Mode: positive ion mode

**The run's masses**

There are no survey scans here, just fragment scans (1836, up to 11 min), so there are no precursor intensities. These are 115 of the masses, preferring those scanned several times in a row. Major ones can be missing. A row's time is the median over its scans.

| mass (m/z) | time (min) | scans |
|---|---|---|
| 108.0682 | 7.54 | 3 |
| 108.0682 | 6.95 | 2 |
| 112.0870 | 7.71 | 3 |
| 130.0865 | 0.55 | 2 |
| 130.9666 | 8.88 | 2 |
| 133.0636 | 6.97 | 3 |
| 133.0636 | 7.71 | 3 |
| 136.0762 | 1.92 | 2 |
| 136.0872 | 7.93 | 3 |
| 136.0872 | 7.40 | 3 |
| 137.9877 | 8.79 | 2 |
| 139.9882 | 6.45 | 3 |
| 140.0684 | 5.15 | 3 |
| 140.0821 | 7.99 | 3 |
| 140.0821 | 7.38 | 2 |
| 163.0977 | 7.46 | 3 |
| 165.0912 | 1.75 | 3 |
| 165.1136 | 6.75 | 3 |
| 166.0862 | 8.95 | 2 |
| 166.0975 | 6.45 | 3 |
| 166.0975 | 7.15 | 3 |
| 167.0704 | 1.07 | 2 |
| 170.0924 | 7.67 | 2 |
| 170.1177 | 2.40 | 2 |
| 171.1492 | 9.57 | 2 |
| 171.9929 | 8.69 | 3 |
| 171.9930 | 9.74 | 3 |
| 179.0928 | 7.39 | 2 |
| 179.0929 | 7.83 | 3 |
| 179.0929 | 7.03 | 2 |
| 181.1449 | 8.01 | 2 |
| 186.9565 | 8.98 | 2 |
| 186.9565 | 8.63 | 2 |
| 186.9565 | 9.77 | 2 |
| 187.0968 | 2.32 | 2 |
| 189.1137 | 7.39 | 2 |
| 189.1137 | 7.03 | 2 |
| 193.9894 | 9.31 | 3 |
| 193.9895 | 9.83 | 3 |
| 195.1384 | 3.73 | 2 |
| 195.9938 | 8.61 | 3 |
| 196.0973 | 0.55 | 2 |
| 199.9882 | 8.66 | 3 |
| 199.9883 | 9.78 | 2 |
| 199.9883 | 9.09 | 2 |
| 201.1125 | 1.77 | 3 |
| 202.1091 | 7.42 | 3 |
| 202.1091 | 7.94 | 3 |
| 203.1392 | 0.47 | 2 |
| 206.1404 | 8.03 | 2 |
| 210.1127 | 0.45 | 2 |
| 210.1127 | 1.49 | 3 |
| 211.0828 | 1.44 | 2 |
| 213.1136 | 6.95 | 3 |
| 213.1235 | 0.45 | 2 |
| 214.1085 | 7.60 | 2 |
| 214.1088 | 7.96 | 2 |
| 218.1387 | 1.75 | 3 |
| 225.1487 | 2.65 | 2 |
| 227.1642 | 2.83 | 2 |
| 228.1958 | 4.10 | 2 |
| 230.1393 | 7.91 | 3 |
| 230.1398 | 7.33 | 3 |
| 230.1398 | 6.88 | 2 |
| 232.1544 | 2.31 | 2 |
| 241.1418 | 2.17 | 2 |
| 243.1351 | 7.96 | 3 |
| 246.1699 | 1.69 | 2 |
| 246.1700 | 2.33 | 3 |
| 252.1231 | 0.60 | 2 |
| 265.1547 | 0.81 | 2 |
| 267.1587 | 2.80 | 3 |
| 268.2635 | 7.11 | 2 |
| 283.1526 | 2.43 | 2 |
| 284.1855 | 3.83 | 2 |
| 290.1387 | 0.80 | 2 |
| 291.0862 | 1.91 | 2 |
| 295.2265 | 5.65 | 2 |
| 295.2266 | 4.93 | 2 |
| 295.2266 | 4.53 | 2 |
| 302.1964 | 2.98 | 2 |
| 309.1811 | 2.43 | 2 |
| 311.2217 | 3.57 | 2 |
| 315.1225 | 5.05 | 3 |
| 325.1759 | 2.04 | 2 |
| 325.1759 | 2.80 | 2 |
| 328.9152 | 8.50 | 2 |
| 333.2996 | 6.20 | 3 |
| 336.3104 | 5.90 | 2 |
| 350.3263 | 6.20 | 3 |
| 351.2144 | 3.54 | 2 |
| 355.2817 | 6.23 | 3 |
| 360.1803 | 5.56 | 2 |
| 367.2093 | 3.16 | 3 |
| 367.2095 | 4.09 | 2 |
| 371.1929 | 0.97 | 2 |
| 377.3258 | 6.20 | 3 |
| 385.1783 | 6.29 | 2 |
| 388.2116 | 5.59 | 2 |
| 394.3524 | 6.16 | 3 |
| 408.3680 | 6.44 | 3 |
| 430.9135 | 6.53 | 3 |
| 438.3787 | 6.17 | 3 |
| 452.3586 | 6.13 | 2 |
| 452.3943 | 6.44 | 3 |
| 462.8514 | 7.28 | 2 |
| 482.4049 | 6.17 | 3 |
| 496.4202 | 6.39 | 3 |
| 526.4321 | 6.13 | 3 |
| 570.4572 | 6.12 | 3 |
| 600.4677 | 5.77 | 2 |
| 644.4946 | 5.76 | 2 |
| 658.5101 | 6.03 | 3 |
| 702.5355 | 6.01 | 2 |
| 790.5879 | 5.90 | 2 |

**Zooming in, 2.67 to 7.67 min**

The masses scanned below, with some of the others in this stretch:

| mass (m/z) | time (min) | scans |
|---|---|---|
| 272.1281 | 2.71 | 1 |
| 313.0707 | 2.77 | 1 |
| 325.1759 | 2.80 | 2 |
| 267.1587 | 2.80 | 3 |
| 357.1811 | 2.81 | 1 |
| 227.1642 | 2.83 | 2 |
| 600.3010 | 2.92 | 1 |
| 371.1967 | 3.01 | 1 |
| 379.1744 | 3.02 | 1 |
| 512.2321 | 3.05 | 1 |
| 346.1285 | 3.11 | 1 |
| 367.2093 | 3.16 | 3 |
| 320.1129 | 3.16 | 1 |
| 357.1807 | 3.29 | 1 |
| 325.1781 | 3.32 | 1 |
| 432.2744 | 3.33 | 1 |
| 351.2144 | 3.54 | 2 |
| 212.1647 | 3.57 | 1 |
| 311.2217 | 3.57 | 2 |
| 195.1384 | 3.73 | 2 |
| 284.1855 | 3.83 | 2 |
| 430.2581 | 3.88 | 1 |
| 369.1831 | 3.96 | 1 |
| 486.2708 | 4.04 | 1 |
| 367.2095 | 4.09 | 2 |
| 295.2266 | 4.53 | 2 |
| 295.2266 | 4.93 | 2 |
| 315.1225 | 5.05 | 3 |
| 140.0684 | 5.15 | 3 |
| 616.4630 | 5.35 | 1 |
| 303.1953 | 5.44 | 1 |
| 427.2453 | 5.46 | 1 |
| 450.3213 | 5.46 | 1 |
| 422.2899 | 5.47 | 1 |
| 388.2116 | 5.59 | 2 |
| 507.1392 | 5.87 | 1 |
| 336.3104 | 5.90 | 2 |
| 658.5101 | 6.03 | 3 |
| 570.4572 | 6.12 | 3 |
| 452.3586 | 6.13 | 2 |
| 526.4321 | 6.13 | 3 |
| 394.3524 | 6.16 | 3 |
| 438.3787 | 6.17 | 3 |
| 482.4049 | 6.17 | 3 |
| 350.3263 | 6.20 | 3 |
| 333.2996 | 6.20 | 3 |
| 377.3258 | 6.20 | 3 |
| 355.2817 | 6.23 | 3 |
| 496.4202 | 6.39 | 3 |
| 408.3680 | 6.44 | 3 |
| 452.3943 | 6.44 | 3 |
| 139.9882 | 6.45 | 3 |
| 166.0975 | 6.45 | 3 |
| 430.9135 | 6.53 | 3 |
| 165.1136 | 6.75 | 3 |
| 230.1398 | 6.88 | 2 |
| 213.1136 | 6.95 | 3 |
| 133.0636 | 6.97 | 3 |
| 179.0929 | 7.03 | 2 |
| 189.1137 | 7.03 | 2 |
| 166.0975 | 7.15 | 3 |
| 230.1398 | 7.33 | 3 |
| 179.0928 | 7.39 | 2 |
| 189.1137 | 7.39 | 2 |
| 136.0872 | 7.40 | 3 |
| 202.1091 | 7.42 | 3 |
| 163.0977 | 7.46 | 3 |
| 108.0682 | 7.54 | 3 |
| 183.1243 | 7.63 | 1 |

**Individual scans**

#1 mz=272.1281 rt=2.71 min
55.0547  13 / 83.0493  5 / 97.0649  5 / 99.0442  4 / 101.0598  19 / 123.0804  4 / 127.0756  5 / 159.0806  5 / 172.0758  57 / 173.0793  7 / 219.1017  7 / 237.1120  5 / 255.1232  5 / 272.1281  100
Composition C16H18NO3+; not identified further.
Peaks: m/z 272.1281 precursor | m/z 219.1017 C13H15O3+ | m/z 172.0758 C11H10NO+ | m/z 159.0806 C11H11O+ | m/z 127.0756 C7H11O2+ | m/z 123.0804 C8H11O+ | m/z 101.0598 C5H9O2+ | m/z 99.0442 C5H7O2+ | m/z 97.0649 C6H9O+ | m/z 83.0493 C5H7O+ | m/z 55.0547 C4H7+

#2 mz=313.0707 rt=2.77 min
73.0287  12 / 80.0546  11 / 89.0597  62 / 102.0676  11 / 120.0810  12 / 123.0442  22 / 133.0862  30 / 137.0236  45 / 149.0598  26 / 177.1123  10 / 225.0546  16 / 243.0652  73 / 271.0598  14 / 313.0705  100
Formula C17H12O6 ([M+H]+), rings plus double bonds: 12. No structure assigned.
Peaks: m/z 313.0705 precursor | m/z 271.0598 C15H11O5+ | m/z 243.0652 C14H11O4+ | m/z 225.0546 C14H9O3+ | m/z 149.0598 C9H9O2+ | m/z 137.0236 C7H5O3+ | m/z 123.0442 C7H7O2+ | m/z 73.0287 C3H5O2+

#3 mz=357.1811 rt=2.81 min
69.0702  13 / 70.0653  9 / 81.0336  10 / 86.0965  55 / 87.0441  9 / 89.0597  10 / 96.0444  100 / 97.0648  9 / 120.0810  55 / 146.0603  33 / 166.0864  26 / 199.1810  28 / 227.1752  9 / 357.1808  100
Ion formula probably C20H25N2O4+. Another ion of the same compound would help confirm this.
Peaks: m/z 357.1808 precursor | m/z 166.0864 C9H12NO2+ | m/z 146.0603 C9H8NO+ | m/z 120.0810 C8H10N+ | m/z 97.0648 C6H9O+ | m/z 96.0444 C5H6NO+ | m/z 87.0441 C4H7O2+ | m/z 86.0965 C5H12N+ | m/z 81.0336 C5H5O+ | m/z 70.0653 C4H8N+ | m/z 69.0702 C5H9+

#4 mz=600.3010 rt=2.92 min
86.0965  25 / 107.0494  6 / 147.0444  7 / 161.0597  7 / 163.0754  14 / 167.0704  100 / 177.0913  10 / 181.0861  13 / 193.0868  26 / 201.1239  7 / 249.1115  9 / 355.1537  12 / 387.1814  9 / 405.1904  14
Composition C29H46NO12+; not identified further.
Peaks: m/z 405.1904 C22H29O7+ | m/z 249.1115 C14H17O4+ | m/z 193.0868 C11H13O3+ | m/z 181.0861 C10H13O3+ | m/z 177.0913 C11H13O2+ | m/z 167.0704 C9H11O3+ | m/z 163.0754 C10H11O2+ | m/z 161.0597 C10H9O2+ | m/z 147.0444 C9H7O2+ | m/z 107.0494 C7H7O+

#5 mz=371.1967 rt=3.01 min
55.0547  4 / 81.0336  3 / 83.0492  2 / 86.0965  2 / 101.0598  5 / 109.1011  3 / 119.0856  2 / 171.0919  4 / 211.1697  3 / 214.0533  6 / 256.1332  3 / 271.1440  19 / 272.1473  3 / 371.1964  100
Ranked ion formulas (unconfirmed): C21H27N2O4+, score 0.71. The first would be C21H26N2O4 as [M+H]+. Assuming C21H27N2O4+: assigned product ions: 271.1440 C16H19N2O2+, 256.1332 C16H18NO2+, 211.1697 C13H23O2+, 171.0919 C11H11N2+, 119.0856 C9H11+, 109.1011 C8H13+, 101.0598 C5H9O2+, 86.0965 C5H12N+, 83.0492 C5H7O+, 81.0336 C5H5O+, 55.0547 C4H7+. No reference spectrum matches.

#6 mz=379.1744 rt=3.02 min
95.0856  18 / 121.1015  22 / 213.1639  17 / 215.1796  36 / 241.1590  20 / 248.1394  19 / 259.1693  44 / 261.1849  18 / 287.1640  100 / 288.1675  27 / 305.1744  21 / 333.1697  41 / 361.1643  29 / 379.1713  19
Composition C20H27O7+; not identified further.
Peaks: m/z 379.1713 precursor | m/z 361.1643 C20H25O6+ | m/z 333.1697 C19H25O5+ | m/z 305.1744 C18H25O4+ | m/z 287.1640 C18H23O3+ | m/z 261.1849 C17H25O2+ | m/z 259.1693 C17H23O2+ | m/z 241.1590 C17H21O+ | m/z 215.1796 C16H23+ | m/z 213.1639 C16H21+ | m/z 121.1015 C9H13+ | m/z 95.0856 C7H11+

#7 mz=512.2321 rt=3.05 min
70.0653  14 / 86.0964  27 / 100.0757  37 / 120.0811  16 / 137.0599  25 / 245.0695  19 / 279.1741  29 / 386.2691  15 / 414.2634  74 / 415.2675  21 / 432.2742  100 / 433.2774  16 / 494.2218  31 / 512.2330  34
Ion formula probably C25H38NO8S+.
Peaks: m/z 512.2330 precursor | m/z 494.2218 C25H36NO7S+ | m/z 432.2742 C25H38NO5+ | m/z 414.2634 C25H36NO4+ | m/z 386.2691 C24H36NO3+ | m/z 279.1741 C20H23O+ | m/z 245.0695 C7H17O7S+ | m/z 137.0599 C8H9O2+ | m/z 120.0811 C8H10N+ | m/z 100.0757 C5H10NO+ | m/z 86.0964 C5H12N+ | m/z 70.0653 C4H8N+

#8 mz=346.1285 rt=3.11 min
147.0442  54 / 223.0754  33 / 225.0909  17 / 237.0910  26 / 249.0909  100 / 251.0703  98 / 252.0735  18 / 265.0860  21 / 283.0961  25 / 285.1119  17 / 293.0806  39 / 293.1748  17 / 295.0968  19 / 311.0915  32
Composition C18H20NO6+; not identified further.
Peaks: m/z 311.0915 C18H15O5+ | m/z 293.0806 C18H13O4+ | m/z 285.1119 C17H17O4+ | m/z 283.0961 C17H15O4+ | m/z 265.0860 C17H13O3+ | m/z 251.0703 C16H11O3+ | m/z 249.0909 C17H13O2+ | m/z 237.0910 C16H13O2+ | m/z 225.0909 C15H13O2+ | m/z 223.0754 C15H11O2+ | m/z 147.0442 C9H7O2+

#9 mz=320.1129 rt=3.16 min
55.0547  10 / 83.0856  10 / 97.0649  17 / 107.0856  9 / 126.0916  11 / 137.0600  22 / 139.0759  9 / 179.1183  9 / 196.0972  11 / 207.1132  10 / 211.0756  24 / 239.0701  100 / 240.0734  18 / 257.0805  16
Ion C16H18NO6+, likely [M+NH4]+ of C16H14O6; structure open.
Peaks: m/z 257.0805 C15H13O4+ | m/z 239.0701 C15H11O3+ | m/z 211.0756 C14H11O2+ | m/z 196.0972 C10H14NO3+ | m/z 139.0759 C8H11O2+ | m/z 137.0600 C8H9O2+ | m/z 107.0856 C8H11+ | m/z 97.0649 C6H9O+ | m/z 83.0856 C6H11+ | m/z 55.0547 C4H7+

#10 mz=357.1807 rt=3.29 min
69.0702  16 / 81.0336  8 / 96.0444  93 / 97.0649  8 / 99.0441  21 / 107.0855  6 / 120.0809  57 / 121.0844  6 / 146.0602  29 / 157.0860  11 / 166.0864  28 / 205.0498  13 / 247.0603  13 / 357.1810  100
Ion C20H25N2O4+, likely [M+H]+ of C20H24N2O4; structure open.
Peaks: m/z 357.1810 precursor | m/z 205.0498 C11H9O4+ | m/z 166.0864 C9H12NO2+ | m/z 157.0860 C8H13O3+ | m/z 146.0602 C9H8NO+ | m/z 120.0809 C8H10N+ | m/z 107.0855 C8H11+ | m/z 99.0441 C5H7O2+ | m/z 97.0649 C6H9O+ | m/z 96.0444 C5H6NO+ | m/z 81.0336 C5H5O+ | m/z 69.0702 C5H9+

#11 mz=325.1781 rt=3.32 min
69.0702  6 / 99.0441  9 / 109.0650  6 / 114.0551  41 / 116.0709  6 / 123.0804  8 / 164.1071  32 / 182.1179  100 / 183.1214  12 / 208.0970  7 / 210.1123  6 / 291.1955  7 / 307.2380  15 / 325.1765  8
Ion formula probably C21H25O3+. Possibly formed in the source. Some main peaks are unassigned, so the spectrum may be mixed.

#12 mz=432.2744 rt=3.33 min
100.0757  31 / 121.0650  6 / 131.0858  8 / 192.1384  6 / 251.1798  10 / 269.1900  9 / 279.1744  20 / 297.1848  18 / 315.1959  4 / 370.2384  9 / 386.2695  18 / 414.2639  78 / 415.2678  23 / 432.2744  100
Composition C25H38NO5+; not identified further.
Peaks: m/z 432.2744 precursor | m/z 414.2639 C25H36NO4+ | m/z 386.2695 C24H36NO3+ | m/z 370.2384 C23H32NO3+ | m/z 315.1959 C20H27O3+ | m/z 297.1848 C20H25O2+ | m/z 269.1900 C19H25O+ | m/z 251.1798 C19H23+ | m/z 192.1384 C12H18NO+ | m/z 131.0858 C10H11+ | m/z 121.0650 C8H9O+ | m/z 100.0757 C5H10NO+

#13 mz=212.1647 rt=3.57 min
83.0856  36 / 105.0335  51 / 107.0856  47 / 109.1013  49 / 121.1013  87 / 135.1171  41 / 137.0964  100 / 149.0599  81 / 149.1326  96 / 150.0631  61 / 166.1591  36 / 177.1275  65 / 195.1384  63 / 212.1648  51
Composition C12H22NO2+; not identified further.
Peaks: m/z 212.1648 precursor | m/z 195.1384 C12H19O2+ | m/z 177.1275 C12H17O+ | m/z 166.1591 C11H20N+ | m/z 149.1326 C11H17+ | m/z 137.0964 C9H13O+ | m/z 135.1171 C10H15+ | m/z 121.1013 C9H13+ | m/z 109.1013 C8H13+ | m/z 107.0856 C8H11+ | m/z 105.0335 C7H5O+ | m/z 83.0856 C6H11+

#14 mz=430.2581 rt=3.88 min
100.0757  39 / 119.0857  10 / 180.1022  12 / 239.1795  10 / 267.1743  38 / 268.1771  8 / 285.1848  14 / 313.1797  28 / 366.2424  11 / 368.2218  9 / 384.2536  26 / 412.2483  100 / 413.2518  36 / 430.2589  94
Composition C25H36NO5+; not identified further.
Peaks: m/z 430.2589 precursor | m/z 412.2483 C25H34NO4+ | m/z 384.2536 C24H34NO3+ | m/z 368.2218 C23H30NO3+ | m/z 366.2424 C24H32NO2+ | m/z 313.1797 C20H25O3+ | m/z 285.1848 C19H25O2+ | m/z 267.1743 C19H23O+ | m/z 239.1795 C18H23+ | m/z 180.1022 C10H14NO2+ | m/z 119.0857 C9H11+ | m/z 100.0757 C5H10NO+

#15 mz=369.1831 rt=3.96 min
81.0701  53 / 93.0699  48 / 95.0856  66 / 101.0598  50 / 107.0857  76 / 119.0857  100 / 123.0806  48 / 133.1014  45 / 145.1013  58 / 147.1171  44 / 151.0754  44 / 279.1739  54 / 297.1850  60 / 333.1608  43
Fragments with one fitting formula: 147.1171 C11H15+, 145.1013 C11H13+, 133.1014 C10H13+, 123.0806 C8H11O+, 119.0857 C9H11+, 107.0857 C8H11+, 101.0598 C5H9O2+, 95.0856 C7H11+, 93.0699 C7H9+, 81.0701 C6H9+. No confident formula. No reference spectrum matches.

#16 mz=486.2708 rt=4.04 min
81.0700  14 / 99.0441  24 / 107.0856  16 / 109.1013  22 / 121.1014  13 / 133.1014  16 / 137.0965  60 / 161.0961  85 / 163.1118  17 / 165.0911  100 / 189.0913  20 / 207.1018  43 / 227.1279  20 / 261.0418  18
Ion C24H40NO9+, likely [M+NH4]+ of C24H36O9; structure open.
Peaks: m/z 227.1279 C12H19O4+ | m/z 207.1018 C12H15O3+ | m/z 189.0913 C12H13O2+ | m/z 165.0911 C10H13O2+ | m/z 163.1118 C11H15O+ | m/z 161.0961 C11H13O+ | m/z 137.0965 C9H13O+ | m/z 133.1014 C10H13+ | m/z 121.1014 C9H13+ | m/z 109.1013 C8H13+ | m/z 107.0856 C8H11+ | m/z 99.0441 C5H7O2+ | m/z 81.0700 C6H9+

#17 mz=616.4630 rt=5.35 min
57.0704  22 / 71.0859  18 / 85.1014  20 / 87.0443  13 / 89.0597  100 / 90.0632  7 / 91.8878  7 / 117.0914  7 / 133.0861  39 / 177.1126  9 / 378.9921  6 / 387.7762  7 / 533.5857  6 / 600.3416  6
Ion C30H66NO11+, likely [M+NH4]+ of C30H62O11; structure open.
Peaks: m/z 177.1126 C8H17O4+ | m/z 133.0861 C6H13O3+ | m/z 117.0914 C6H13O2+ | m/z 89.0597 C4H9O2+ | m/z 87.0443 C4H7O2+ | m/z 85.1014 C6H13+ | m/z 71.0859 C5H11+ | m/z 57.0704 C4H9+
Chance of each structure for C30H62O11 [M+NH4]+: CCCCCCCCCCOCCOCCOCCOCCOCCOCCOCCOCCOCCOCCO (0.46) | none of these (0.54)

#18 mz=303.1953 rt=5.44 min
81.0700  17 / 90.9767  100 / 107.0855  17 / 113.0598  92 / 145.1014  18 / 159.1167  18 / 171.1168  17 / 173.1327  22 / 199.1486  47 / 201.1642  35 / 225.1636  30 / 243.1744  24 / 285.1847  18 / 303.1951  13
Composition C19H27O3+; not identified further.
Peaks: m/z 303.1951 precursor | m/z 285.1847 C19H25O2+ | m/z 243.1744 C17H23O+ | m/z 225.1636 C17H21+ | m/z 201.1642 C15H21+ | m/z 199.1486 C15H19+ | m/z 173.1327 C13H17+ | m/z 171.1168 C13H15+ | m/z 159.1167 C12H15+ | m/z 145.1014 C11H13+ | m/z 113.0598 C6H9O2+ | m/z 107.0855 C8H11+ | m/z 81.0700 C6H9+

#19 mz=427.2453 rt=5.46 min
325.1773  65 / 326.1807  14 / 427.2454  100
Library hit: lovastatin; C24H36O5; [M+Na]+; CCC(C)C(=O)OC1CC(C)C=C2C=CC(C)C(CCC3CC(O)CC(=O)O3)C21.
Peaks: m/z 427.2454 precursor | m/z 325.1773 C19H26NaO3+

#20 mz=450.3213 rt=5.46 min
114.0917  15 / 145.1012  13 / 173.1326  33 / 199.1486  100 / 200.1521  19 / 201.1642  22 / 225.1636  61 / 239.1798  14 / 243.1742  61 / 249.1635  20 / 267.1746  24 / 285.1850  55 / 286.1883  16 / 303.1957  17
Composition C26H44NO5+; not identified further.
Peaks: m/z 303.1957 C19H27O3+ | m/z 243.1742 C17H23O+ | m/z 239.1798 C18H23+ | m/z 225.1636 C17H21+ | m/z 201.1642 C15H21+ | m/z 199.1486 C15H19+ | m/z 173.1326 C13H17+ | m/z 145.1012 C11H13+

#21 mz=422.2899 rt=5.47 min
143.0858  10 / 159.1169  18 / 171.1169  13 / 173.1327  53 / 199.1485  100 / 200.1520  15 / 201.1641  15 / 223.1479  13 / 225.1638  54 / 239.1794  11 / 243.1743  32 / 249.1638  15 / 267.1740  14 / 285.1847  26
Elutes with scan 19, and the two masses fit one molecule, C24H36O5, as [M+Na]+ there and [M+NH4]+ here. [M+NH4]+ of lovastatin (C24H36O5); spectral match. CCC(C)C(=O)OC1CC(C)C=C2C=CC(C)C(CCC3CC(O)CC(=O)O3)C21.
Peaks: m/z 243.1743 C17H23O+ | m/z 225.1638 C17H21+ | m/z 223.1479 C17H19+ | m/z 201.1641 C15H21+ | m/z 199.1485 C15H19+ | m/z 173.1327 C13H17+ | m/z 171.1169 C13H15+ | m/z 159.1169 C12H15+ | m/z 143.0858 C11H11+

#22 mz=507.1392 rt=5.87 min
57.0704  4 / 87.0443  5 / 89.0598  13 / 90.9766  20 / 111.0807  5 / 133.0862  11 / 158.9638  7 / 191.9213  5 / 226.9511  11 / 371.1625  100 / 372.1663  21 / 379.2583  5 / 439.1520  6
Fragments with one fitting formula: 133.0862 C6H13O3+, 111.0807 C7H11O+, 89.0598 C4H9O2+. No confident formula. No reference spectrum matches.

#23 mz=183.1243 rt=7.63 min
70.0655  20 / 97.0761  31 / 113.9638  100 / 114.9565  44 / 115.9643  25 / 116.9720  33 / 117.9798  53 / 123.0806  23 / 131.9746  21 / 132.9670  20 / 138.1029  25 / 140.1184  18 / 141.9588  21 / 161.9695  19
Composition C8H15N4O+; not identified further. Another ion of the same compound would help confirm this. Some main peaks are unassigned, so the spectrum may be mixed.

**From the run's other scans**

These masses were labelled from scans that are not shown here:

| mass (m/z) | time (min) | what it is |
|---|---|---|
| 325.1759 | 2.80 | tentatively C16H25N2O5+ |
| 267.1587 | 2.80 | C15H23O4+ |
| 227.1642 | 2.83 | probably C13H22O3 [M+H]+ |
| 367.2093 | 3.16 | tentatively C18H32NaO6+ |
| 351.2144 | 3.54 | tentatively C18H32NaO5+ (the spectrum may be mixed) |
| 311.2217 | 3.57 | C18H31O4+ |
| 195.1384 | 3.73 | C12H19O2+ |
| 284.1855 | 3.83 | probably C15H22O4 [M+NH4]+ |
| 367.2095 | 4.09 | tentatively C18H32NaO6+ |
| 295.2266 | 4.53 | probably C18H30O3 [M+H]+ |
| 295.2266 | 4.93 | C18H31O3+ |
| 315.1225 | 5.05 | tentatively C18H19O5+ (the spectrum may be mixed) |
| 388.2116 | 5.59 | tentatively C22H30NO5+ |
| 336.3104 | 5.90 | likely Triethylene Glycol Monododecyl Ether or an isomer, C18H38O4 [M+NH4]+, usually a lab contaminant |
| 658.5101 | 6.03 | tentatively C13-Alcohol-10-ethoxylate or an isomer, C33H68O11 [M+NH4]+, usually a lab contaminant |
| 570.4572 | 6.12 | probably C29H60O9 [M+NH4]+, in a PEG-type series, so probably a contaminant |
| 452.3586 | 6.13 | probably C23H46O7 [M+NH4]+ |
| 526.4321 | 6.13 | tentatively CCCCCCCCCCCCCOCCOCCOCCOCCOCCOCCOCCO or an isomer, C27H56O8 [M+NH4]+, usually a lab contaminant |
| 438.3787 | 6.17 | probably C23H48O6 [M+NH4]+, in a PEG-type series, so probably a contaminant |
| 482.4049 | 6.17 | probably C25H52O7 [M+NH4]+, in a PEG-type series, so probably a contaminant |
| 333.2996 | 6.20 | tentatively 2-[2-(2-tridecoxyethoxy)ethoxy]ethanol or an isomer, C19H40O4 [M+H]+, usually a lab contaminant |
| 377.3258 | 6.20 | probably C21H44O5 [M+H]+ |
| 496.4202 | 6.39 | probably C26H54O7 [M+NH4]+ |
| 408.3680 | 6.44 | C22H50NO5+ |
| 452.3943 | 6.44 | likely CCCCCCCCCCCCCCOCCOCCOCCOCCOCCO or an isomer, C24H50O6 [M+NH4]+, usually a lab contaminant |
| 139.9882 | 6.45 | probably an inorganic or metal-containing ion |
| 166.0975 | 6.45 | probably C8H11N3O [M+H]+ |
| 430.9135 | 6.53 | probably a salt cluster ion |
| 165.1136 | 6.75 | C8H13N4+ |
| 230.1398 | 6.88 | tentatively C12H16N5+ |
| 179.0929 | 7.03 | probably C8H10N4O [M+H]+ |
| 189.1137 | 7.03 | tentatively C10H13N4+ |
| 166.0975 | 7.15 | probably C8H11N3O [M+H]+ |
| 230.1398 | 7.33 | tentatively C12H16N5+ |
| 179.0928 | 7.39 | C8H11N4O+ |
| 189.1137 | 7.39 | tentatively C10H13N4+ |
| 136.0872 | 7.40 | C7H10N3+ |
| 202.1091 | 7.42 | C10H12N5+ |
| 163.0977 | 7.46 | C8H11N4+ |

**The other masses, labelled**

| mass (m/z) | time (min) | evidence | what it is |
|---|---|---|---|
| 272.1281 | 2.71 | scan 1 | C16H18NO3+ |
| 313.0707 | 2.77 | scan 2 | probably C17H12O6 [M+H]+ |
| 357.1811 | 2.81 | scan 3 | tentatively C20H25N2O4+ |
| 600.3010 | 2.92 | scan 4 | C29H46NO12+ |
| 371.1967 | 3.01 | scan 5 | no label |
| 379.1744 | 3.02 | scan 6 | C20H27O7+ |
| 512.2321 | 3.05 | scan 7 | tentatively C25H38NO8S+ |
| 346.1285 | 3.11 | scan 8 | C18H20NO6+ |
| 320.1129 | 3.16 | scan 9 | probably C16H14O6 [M+NH4]+ |
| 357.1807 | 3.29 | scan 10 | probably C20H24N2O4 [M+H]+ |
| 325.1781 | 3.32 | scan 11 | tentatively C21H25O3+ (the spectrum may be mixed) |
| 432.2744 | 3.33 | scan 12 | C25H38NO5+ |
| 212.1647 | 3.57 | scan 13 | C12H22NO2+ |
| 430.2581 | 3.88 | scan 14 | C25H36NO5+ |
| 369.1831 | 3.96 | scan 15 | no label |
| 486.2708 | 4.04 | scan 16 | probably C24H36O9 [M+NH4]+ |
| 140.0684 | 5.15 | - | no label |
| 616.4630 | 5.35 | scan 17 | probably C30H62O11 [M+NH4]+ |
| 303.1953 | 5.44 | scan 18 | C19H27O3+ |
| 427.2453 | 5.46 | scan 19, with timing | probably [M+Na]+ of the molecule that gives 422.2899 (putatively lovastatin) |
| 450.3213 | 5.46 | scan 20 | C26H44NO5+ |
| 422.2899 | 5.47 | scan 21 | putatively lovastatin, C24H36O5 [M+NH4]+ |
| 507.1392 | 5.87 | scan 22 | no label |
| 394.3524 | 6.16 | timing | probably [M+NH4]+ of the molecule that gives 377.3258 (C21H44O5) |
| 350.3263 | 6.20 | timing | probably [M+NH4]+ of the molecule that gives 333.2996 (tentatively 2-[2-(2-tridecoxyethoxy)ethoxy]ethanol or an isomer), usually a lab contaminant |
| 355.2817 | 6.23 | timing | probably [M+Na]+ of the molecule that gives 333.2996 (tentatively 2-[2-(2-tridecoxyethoxy)ethoxy]ethanol or an isomer), usually a lab contaminant |
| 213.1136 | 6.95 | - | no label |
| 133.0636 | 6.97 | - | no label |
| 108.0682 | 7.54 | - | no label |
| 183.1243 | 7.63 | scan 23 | probably C8H15N4O+ (the spectrum may be mixed) |

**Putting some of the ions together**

- At 5.47 min, 2 masses probably come from one molecule, putatively lovastatin (C24H36O5): 422.2899 [M+NH4]+ and 427.2453 [M+Na]+.
- At 6.20 min, 3 masses probably come from one molecule, tentatively 2-[2-(2-tridecoxyethoxy)ethoxy]ethanol or an isomer (C19H40O4), usually a lab contaminant: 333.2996 [M+H]+, 355.2817 [M+Na]+ and 350.3263 [M+NH4]+.
- At 6.20 min, 2 masses probably come from one molecule, C21H44O5: 377.3258 [M+H]+ and 394.3524 [M+NH4]+.